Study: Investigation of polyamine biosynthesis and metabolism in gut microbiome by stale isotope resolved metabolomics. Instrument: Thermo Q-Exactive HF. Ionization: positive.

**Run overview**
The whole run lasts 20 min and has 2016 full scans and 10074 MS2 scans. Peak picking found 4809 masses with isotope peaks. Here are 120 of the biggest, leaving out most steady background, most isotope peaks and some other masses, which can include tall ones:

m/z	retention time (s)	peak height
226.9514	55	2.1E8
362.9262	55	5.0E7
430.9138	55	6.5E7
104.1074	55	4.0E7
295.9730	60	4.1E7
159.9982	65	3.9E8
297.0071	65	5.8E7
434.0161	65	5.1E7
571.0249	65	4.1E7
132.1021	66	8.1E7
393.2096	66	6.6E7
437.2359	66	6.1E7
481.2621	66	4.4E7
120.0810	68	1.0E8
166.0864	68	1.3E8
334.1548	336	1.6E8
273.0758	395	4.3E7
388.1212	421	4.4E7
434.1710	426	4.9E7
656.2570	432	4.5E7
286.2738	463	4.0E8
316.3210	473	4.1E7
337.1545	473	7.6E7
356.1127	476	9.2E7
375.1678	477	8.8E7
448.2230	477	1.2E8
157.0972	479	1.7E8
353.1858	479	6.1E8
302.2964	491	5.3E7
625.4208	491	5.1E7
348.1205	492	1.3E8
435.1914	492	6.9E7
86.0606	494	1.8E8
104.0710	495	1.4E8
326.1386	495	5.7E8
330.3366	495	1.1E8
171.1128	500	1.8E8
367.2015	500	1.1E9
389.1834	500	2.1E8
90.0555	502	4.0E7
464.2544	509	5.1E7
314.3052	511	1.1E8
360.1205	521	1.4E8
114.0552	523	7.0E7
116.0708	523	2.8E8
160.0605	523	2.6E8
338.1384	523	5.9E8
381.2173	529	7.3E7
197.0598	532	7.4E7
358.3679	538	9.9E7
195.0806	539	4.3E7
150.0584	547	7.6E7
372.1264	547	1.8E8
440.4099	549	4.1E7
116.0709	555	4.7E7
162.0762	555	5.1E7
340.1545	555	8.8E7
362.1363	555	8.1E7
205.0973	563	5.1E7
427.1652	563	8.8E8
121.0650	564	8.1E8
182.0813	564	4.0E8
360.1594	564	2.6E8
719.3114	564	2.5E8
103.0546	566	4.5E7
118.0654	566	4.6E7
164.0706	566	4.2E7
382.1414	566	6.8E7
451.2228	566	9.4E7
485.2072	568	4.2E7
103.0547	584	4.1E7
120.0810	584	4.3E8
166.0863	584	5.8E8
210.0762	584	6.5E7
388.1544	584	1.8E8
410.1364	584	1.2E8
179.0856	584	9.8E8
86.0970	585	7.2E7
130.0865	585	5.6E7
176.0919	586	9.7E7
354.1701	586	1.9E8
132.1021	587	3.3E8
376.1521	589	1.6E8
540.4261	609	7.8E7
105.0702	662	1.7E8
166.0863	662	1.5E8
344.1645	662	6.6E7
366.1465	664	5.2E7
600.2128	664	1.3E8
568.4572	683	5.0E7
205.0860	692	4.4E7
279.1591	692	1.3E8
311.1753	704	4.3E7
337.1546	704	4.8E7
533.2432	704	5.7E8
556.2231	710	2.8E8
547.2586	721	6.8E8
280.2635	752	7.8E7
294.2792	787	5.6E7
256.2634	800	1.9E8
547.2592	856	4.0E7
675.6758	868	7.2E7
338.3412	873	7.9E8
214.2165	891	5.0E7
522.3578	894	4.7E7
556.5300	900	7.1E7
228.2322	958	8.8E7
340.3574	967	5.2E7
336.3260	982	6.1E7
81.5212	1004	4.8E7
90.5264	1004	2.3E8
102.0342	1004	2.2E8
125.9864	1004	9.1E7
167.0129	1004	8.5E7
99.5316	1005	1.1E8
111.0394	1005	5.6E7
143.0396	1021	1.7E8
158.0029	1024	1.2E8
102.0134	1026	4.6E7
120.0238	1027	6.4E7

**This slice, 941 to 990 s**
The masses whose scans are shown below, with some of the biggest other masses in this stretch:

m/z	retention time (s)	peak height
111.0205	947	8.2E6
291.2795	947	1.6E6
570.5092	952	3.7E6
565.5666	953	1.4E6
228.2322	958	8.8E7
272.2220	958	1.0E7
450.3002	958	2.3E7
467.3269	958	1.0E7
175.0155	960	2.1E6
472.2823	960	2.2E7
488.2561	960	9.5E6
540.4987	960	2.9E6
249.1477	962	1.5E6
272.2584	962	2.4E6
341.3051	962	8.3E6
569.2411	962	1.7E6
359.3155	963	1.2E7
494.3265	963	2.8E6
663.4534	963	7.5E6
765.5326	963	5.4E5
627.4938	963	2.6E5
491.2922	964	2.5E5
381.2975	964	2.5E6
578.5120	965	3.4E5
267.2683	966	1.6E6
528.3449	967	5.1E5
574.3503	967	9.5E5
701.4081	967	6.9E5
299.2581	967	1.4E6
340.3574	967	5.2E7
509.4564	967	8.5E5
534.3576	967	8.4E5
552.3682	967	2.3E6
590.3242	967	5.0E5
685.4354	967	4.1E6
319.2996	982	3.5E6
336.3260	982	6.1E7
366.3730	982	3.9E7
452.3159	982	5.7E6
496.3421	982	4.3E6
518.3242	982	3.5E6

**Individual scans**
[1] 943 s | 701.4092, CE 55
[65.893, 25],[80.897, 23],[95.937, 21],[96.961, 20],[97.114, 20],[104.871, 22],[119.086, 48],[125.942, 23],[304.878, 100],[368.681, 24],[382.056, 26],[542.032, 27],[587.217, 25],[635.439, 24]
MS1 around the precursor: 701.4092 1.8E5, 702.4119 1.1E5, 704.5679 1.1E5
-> The ion is C42H63KO4P+. Another ion of the same compound would help confirm this. Some main peaks are unassigned, so the spectrum may be mixed.

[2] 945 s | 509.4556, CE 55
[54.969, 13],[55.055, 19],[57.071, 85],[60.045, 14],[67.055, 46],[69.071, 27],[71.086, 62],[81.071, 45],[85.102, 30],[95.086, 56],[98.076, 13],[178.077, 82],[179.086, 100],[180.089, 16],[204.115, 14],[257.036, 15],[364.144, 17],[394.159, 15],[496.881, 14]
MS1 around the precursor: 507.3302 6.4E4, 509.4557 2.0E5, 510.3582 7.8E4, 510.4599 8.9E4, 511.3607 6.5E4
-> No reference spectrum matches. No formula scored well. Small ions: 95.086 C7H11+, 85.102 C6H13+, 81.071 C6H9+, 71.086 C5H11+, 69.071 C5H9+.

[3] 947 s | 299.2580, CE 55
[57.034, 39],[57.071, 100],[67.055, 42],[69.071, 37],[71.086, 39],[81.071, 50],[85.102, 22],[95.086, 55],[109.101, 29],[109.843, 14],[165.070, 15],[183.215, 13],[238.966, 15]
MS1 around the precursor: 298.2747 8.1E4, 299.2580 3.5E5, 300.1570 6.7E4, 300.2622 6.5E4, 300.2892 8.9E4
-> Tentatively the lipid MG 15:0 (C18H36O4, [M+H-H2O]+).
Peaks: m/z 57.034 C3H5O+; m/z 57.071 C4H9+; m/z 67.055 C5H7+; m/z 69.071 C5H9+; m/z 71.086 C5H11+; m/z 81.071 C6H9+; m/z 85.102 C6H13+; m/z 95.086 C7H11+; m/z 109.101 C8H13+

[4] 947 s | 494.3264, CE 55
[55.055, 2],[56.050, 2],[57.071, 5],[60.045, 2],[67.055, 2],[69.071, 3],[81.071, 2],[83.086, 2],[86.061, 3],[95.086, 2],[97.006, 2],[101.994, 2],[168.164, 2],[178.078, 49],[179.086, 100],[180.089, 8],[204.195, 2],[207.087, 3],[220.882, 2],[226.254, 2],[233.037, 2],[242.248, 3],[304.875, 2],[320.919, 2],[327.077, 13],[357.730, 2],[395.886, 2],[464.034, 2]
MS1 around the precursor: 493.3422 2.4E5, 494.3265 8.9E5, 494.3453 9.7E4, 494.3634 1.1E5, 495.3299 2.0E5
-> Ion formula probably C31H44NO4+.
Peaks: m/z 57.071 C4H9+; m/z 178.078 C14H10+•; m/z 179.086 C14H11+

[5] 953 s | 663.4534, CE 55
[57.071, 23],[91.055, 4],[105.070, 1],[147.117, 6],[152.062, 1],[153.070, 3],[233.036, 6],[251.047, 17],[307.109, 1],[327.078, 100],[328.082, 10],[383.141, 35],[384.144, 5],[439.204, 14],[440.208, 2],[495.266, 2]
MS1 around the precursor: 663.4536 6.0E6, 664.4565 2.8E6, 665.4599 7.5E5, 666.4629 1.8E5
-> Elutes with scan 1, and the two masses fit one molecule, C42H63O4P, as [M+K]+ there and [M+H]+ here. So this ion is probably C42H64O4P+.

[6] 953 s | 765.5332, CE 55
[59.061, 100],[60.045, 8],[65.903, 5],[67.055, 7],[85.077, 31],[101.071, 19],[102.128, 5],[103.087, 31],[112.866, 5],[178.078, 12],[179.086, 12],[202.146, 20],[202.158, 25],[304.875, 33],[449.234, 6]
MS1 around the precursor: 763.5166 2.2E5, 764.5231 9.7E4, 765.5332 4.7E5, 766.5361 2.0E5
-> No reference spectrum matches. No formula scored well. Small ions: 103.087 C4H11N2O+, 101.071 C4H9N2O+, 85.077 C4H9N2+, 67.055 C5H7+, 60.045 C2H6NO+.

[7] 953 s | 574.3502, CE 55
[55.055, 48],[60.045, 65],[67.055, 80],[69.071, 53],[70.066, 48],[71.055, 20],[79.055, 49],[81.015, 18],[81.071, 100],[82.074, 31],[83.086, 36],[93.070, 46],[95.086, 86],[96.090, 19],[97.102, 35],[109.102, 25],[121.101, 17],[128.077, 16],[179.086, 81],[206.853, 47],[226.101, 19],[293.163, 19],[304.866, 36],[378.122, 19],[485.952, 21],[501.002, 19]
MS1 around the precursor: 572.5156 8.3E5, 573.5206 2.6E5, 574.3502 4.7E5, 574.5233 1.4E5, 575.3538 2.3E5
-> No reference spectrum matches. No formula scored well. Small ions: 121.101 C9H13+, 109.102 C8H13+, 97.102 C7H13+, 95.086 C7H11+, 93.070 C7H9+, 83.086 C6H11+, 81.071 C6H9+, 79.055 C6H7+, 70.066 C4H8N+, 69.071 C5H9+, 67.055 C5H7+. Often a marker: 70.066 (proline immonium); isomers are possible.

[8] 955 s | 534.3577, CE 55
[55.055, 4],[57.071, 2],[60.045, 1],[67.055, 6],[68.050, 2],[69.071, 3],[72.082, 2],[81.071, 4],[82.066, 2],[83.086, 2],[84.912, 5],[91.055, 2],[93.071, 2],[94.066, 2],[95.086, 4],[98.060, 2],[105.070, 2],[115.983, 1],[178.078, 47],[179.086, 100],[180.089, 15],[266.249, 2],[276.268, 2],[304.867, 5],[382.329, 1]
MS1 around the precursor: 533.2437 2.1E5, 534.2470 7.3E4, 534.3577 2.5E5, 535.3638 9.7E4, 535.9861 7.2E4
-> Ion formula probably C34H48NO4+.
Peaks: m/z 67.055 C5H7+; m/z 81.071 C6H9+; m/z 95.086 C7H11+; m/z 178.078 C14H10+•; m/z 179.086 C14H11+

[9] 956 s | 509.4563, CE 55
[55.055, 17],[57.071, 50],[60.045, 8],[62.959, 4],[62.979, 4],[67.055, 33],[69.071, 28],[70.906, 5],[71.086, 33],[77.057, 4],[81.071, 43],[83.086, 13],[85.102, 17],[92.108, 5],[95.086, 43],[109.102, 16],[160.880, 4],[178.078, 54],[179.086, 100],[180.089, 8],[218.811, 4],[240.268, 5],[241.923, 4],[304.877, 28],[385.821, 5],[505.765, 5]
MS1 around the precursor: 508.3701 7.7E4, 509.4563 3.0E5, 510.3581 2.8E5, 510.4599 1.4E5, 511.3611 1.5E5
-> Ion formula probably C32H61O4+. Another ion of the same compound would help confirm this.
Peaks: m/z 55.055 C4H7+; m/z 57.071 C4H9+; m/z 67.055 C5H7+; m/z 69.071 C5H9+; m/z 71.086 C5H11+; m/z 81.071 C6H9+; m/z 83.086 C6H11+; m/z 85.102 C6H13+; m/z 95.086 C7H11+; m/z 109.102 C8H13+

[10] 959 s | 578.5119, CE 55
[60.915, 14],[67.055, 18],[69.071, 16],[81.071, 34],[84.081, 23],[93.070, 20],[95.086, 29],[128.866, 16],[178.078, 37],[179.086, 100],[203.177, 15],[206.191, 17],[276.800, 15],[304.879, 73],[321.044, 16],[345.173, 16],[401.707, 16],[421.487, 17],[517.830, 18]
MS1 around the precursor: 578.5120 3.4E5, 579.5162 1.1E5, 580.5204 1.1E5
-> The ion is C34H69NNaO4+. Another ion of the same compound would help confirm this.

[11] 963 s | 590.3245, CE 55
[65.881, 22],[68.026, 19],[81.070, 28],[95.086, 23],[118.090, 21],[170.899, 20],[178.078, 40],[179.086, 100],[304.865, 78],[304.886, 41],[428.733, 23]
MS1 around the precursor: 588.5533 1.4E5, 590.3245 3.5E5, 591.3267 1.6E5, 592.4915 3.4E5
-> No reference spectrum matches. No formula scored well. Small ions: 95.086 C7H11+, 81.070 C6H9+.

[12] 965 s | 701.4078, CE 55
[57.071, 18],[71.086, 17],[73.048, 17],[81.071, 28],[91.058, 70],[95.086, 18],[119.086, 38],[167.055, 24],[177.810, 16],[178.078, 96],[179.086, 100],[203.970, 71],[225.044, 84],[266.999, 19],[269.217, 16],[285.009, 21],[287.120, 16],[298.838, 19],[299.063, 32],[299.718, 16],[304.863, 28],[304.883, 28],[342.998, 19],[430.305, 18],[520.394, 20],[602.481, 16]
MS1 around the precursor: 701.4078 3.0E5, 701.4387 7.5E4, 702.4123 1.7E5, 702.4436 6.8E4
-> This mass peaks at the same time as that of scan 5, and the two masses fit one molecule, C42H63O4P, as [M+H]+ there and [M+K]+ here. Going by this scan only: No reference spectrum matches. No formula scored well. Small ions: 119.086 C9H11+, 95.086 C7H11+, 81.071 C6H9+, 57.071 C4H9+.

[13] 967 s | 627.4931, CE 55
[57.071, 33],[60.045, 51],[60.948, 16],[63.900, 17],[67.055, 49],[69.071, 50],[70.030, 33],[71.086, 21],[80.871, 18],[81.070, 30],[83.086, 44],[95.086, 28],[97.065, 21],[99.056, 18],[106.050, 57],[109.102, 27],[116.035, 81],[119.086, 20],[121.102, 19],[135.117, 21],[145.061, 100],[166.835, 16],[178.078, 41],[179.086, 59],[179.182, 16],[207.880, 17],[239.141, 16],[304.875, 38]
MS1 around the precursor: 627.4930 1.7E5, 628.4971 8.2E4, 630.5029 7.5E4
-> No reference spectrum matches. No formula scored well. Small ions: 145.061 C5H9N2O3+, 121.102 C9H13+, 119.086 C9H11+, 116.035 C4H6NO3+, 109.102 C8H13+, 106.050 C3H8NO3+, 99.056 C4H7N2O+, 97.065 C6H9O+, 95.086 C7H11+, 83.086 C6H11+, 81.070 C6H9+, 71.086 C5H11+, 70.030 C3H4NO+, 69.071 C5H9+, 67.055 C5H7+, 60.045 C2H6NO+.

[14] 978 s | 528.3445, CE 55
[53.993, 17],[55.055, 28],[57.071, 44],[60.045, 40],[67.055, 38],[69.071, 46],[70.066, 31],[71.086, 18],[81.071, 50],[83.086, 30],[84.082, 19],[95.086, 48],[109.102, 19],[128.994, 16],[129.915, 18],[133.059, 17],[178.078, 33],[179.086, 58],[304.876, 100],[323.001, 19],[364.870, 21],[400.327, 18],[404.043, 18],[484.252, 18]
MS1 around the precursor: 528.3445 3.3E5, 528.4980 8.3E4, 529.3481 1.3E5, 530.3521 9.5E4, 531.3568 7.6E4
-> Ion formula probably C33H47NNaO3+. Another ion of the same compound would help confirm this.
Peaks: m/z 55.055 C4H7+; m/z 57.071 C4H9+; m/z 60.045 C2H6NO+; m/z 67.055 C5H7+; m/z 69.071 C5H9+; m/z 70.066 C4H8N+; m/z 71.086 C5H11+; m/z 81.071 C6H9+; m/z 83.086 C6H11+; m/z 84.082 C5H10N+; m/z 95.086 C7H11+; m/z 109.102 C8H13+; m/z 178.078 C14H10+•; m/z 179.086 C14H11+

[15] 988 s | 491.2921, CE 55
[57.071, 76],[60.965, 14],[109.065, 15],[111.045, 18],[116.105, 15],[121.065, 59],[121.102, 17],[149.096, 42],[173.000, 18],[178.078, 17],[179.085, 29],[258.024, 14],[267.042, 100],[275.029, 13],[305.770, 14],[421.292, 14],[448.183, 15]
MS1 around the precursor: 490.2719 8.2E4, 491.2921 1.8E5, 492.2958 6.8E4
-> Ion C28H44O5P+, likely [M+H]+ of C28H43O5P; structure open.
Peaks: m/z 57.071 C4H9+; m/z 109.065 C7H9O+; m/z 111.045 C6H7O2+; m/z 121.065 C8H9O+; m/z 121.102 C9H13+; m/z 149.096 C10H13O+; m/z 173.000 C6H6O4P+; m/z 178.078 C14H10+•

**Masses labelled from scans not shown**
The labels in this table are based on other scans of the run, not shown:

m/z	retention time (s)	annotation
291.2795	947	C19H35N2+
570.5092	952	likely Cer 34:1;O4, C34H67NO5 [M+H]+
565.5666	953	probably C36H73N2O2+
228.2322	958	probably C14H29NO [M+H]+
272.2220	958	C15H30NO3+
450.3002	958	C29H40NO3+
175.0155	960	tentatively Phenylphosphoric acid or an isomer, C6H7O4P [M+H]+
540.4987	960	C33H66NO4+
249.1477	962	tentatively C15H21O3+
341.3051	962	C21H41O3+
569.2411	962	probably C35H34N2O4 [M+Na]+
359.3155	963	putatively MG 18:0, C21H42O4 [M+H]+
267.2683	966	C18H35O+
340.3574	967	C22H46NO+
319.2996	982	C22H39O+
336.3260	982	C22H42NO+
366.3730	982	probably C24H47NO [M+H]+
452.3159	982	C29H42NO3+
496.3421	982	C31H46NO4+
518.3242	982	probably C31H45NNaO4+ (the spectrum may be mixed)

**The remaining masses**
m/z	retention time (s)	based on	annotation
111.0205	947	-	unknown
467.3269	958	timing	probably [M+NH4]+ of the molecule that gives 450.3002 (C29H39NO3)
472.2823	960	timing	probably [M+Na]+ of the molecule that gives 450.3002 (C29H39NO3)
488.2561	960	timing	probably [M+K]+ of the molecule that gives 450.3002 (C29H39NO3)
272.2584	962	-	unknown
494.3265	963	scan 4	tentatively C31H44NO4+
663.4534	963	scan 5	probably C42H63O4P [M+H]+
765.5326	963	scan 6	unknown
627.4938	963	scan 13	unknown
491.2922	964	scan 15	probably C28H43O5P [M+H]+
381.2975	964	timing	probably [M+Na]+ of the molecule that gives 359.3155 (putatively MG 18:0)
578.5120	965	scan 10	probably C34H69NNaO4+
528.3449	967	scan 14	tentatively C33H47NNaO3+
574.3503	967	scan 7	unknown
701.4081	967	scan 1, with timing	probably [M+K]+ of the molecule that gives 663.4534 (C42H63O4P)
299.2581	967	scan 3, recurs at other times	tentatively MG 15:0, C18H36O4 [M+H-H2O]+ (perhaps background, or a peak's tail)
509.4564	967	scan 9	tentatively C32H61O4+
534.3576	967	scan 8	tentatively C34H48NO4+
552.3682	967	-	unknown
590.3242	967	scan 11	unknown
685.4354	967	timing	probably [M+Na]+ of the molecule that gives 663.4534 (C42H63O4P)

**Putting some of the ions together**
- At 958 s, 4 masses probably come from one molecule, C29H39NO3: 450.3002 [M+H]+, 472.2823 [M+Na]+, 467.3269 [M+NH4]+ and 488.2561 [M+K]+.
- At 963 s, 2 masses probably come from one molecule, putatively MG 18:0 (C21H42O4): 359.3155 [M+H]+ and 381.2975 [M+Na]+.
- At 963 s, 3 masses probably come from one molecule, C42H63O4P: 663.4534 [M+H]+, 685.4354 [M+Na]+ and 701.4081 [M+K]+.